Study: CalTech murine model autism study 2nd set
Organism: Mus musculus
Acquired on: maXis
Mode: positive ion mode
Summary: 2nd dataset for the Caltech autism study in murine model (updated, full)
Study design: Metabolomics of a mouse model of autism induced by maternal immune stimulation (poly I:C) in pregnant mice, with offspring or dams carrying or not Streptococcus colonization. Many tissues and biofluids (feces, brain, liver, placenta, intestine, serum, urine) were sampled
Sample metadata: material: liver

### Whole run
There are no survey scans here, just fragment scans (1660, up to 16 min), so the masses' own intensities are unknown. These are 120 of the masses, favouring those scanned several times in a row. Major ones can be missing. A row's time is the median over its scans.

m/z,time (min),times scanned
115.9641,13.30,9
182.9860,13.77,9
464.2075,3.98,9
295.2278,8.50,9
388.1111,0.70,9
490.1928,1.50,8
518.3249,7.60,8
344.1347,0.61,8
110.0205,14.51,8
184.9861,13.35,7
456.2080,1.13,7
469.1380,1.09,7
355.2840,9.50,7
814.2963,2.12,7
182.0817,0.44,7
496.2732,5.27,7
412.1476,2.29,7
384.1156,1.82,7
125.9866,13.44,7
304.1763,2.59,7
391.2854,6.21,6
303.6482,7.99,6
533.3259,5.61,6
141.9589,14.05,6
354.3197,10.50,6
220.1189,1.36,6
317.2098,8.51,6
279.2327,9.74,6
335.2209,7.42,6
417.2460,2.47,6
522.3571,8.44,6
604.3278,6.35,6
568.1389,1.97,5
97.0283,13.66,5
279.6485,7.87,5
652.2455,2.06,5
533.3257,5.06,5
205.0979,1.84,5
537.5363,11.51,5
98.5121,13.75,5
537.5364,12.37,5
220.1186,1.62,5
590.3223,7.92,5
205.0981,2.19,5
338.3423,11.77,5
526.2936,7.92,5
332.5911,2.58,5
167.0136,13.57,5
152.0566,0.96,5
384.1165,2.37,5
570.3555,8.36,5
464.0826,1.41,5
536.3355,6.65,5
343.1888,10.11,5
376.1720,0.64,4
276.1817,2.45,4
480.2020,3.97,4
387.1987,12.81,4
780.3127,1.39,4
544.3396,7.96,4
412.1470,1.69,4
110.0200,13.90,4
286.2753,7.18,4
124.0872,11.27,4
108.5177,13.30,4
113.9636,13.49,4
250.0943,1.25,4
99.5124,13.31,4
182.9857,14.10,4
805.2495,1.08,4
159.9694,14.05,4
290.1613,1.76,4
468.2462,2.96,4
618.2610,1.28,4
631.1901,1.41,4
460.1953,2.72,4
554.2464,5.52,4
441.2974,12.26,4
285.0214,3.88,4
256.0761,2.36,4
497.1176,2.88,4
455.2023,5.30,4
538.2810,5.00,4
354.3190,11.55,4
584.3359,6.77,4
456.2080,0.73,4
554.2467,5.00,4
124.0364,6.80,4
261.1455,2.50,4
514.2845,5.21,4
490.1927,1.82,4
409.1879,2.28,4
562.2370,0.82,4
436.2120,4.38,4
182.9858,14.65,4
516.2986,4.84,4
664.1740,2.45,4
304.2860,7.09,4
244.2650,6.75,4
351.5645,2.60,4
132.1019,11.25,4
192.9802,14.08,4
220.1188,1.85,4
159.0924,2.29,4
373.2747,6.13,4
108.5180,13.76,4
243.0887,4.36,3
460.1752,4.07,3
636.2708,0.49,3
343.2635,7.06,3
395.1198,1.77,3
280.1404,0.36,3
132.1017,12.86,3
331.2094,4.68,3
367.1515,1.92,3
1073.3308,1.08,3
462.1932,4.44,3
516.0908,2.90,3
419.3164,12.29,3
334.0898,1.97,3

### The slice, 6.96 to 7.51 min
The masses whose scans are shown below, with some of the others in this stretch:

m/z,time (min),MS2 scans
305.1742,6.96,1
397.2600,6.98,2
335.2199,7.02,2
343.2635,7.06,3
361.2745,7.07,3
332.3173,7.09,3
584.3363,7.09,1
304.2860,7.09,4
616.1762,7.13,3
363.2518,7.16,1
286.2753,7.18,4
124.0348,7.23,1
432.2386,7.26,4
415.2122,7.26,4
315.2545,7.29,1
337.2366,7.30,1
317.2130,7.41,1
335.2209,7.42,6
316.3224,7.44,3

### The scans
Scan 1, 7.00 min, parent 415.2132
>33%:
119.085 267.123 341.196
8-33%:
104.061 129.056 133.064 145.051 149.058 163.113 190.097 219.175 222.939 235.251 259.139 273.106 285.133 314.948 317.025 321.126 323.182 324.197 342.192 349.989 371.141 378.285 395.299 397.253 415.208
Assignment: Best ion formula, uncertain: C24H31O6+. This scan alone may not settle the call.

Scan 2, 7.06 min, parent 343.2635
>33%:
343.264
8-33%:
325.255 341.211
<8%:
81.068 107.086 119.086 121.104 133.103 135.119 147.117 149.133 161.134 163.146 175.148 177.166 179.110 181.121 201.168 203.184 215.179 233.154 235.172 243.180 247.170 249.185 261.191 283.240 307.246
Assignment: Best ion formula, uncertain: C23H35O2+. This scan alone may not settle the call.

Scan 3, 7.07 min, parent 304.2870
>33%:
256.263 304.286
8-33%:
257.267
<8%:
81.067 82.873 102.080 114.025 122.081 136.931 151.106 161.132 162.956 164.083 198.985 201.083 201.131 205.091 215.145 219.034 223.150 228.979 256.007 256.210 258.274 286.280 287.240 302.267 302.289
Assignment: Best ion formula, uncertain: C17H38NO3+. This scan alone may not settle the call.
Peak assignments:
- 304.286 C17H38NO3+ (precursor)
- 256.263 C16H34NO+ (loss of CH4O2)
- 161.132 C12H17+
- 122.081 C4H12NO3+

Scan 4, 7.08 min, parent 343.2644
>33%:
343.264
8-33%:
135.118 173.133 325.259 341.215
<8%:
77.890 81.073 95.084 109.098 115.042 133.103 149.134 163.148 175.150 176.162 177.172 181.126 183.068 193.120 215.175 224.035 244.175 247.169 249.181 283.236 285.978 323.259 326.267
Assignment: The ion is C23H35O2+.

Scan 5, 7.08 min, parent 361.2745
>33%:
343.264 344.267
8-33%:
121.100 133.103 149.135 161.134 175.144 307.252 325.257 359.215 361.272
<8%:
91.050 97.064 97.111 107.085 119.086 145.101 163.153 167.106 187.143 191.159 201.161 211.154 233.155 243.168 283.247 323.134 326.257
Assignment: The ion is C23H37O3+.

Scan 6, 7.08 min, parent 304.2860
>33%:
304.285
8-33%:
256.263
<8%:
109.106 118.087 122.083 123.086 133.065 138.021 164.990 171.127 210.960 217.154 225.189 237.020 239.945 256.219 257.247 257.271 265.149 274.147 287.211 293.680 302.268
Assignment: The ion is C17H38NO3+. This scan alone may not settle the call.
Peak assignments:
- 304.285 C17H38NO3+ (precursor)
- 257.247 C16H33O2+ (loss of CH5NO)
- 256.263 C16H34NO+ (loss of CH4O2)
- 122.083 C4H12NO3+
- 118.087 C5H12NO2+

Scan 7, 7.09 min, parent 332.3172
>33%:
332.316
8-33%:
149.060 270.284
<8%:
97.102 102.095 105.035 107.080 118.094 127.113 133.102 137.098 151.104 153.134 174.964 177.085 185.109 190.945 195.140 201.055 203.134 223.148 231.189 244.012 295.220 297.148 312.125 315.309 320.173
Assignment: Best ion formula, uncertain: C19H42NO3+. This scan alone may not settle the call.

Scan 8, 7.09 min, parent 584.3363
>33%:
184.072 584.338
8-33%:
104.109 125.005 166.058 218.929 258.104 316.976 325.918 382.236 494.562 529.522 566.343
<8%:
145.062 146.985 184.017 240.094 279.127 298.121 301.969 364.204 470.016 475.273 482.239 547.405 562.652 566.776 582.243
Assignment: A weak lead: PC 22:5, C30H50NO8P, [M+H]+.

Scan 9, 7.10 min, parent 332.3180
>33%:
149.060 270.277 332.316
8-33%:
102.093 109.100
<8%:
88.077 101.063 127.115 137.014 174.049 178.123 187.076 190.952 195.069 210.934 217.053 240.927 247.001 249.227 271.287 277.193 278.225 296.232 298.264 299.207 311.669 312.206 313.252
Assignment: Best ion formula, uncertain: C19H42NO3+. This scan alone may not settle the call.

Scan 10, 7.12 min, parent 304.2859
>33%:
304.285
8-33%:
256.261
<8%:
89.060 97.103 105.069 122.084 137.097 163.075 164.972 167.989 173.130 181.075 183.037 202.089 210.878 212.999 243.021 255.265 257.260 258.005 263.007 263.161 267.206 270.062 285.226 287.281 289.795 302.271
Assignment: The ion is C17H38NO3+. This scan alone may not settle the call.

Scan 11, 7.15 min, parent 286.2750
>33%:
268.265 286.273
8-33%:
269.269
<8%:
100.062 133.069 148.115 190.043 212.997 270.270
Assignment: Likely formula C17H35NO2 ([M+H]+, ion C17H36NO2+).
Peak assignments:
- 286.273 C17H36NO2+ (precursor)
- 268.265 C17H34NO+ (loss of H2O)

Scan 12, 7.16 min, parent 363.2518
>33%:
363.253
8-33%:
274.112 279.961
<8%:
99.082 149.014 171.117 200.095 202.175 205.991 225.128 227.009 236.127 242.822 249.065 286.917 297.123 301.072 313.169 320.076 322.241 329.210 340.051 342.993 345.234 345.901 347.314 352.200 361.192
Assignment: Best ion formula, uncertain: C20H36NaO4+. Another ion of the same compound would help confirm this.

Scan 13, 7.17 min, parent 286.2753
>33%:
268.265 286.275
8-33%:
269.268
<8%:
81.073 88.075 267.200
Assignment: Likely formula C17H35NO2 ([M+H]+, ion C17H36NO2+). This scan alone may not settle the call.
Peak assignments:
- 286.275 C17H36NO2+ (precursor)
- 268.265 C17H34NO+ (loss of H2O)
- 88.075 C4H10NO+

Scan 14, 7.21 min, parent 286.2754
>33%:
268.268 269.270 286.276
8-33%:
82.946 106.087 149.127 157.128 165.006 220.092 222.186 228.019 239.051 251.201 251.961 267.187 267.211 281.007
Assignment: Best ion formula, uncertain: C17H36NO2+.

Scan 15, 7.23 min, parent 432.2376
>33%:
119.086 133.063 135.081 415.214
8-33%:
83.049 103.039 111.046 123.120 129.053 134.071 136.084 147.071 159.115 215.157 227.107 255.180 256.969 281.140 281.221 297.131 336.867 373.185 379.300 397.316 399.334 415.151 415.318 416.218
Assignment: The ion is C24H34NO6+.
Peak assignments:
- 415.214 C24H31O6+ (loss of NH3)
- 281.140 C15H21O5+
- 227.107 C15H15O2+
- 135.081 C9H11O+
- 119.086 C9H11+
- 103.039 C4H7O3+
- 83.049 C5H7O+

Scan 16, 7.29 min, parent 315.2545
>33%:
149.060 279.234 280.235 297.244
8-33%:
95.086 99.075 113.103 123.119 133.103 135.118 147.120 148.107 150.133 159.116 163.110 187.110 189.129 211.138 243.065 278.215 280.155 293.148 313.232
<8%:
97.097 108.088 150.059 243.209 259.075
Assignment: Best ion formula, uncertain: C18H35O4+.

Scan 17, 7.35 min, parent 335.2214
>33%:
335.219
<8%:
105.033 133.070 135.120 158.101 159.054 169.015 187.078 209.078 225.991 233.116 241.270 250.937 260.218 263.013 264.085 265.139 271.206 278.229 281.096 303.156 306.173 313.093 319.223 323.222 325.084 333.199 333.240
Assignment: Best ion formula, uncertain: C18H32NaO4+. This scan alone may not settle the call.

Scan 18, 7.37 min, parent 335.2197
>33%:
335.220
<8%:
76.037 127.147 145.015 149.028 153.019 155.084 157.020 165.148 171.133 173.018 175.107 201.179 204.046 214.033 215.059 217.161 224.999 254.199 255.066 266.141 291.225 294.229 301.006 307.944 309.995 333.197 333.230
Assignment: Best ion formula, uncertain: C18H32NaO4+. This scan alone may not settle the call.

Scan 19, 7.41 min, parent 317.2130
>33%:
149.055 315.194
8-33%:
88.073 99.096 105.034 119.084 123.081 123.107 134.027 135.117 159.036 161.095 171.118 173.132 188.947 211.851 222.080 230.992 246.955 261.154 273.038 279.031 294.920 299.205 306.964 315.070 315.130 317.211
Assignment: Best ion formula, uncertain: C20H29O3+.

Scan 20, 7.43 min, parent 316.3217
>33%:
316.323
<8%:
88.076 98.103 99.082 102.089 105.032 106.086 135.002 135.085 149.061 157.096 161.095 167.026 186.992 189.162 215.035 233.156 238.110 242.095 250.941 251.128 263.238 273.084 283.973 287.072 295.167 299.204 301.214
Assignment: Best ion formula, uncertain: C19H42NO2+.

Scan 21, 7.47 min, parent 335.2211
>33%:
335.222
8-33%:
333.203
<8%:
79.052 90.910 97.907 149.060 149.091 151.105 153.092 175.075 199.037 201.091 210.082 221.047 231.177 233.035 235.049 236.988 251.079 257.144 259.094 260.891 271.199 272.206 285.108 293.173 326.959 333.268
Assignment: Best ion formula, uncertain: C18H32NaO4+. This scan alone may not settle the call.

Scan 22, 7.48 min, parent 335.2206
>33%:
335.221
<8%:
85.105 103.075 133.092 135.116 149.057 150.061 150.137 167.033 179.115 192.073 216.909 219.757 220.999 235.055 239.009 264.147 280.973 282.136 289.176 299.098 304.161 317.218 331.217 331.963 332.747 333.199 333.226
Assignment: Best ion formula, uncertain: C18H32NaO4+. This scan alone may not settle the call.

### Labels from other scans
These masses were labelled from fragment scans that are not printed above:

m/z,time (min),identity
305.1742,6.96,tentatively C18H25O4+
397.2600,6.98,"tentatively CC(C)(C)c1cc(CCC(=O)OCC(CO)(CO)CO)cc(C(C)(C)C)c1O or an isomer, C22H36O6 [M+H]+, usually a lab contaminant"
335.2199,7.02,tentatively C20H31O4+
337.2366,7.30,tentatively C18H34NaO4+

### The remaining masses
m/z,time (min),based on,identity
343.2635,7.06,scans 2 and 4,tentatively C23H35O2+
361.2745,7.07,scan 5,probably C23H37O3+
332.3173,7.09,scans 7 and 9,tentatively C19H42NO3+
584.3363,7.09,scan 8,"tentatively PC 22:5, C30H50NO8P [M+H]+"
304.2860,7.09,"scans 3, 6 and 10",tentatively C17H38NO3+
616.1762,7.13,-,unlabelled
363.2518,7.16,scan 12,tentatively C20H36NaO4+
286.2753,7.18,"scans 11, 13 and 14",probably C17H35NO2 [M+H]+
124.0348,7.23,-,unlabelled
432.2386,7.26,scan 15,C24H34NO6+
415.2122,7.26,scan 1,tentatively C24H31O6+
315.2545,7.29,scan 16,tentatively C18H35O4+
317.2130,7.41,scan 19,tentatively C20H29O3+
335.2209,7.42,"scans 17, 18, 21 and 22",tentatively C18H32NaO4+
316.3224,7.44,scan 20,tentatively C19H42NO2+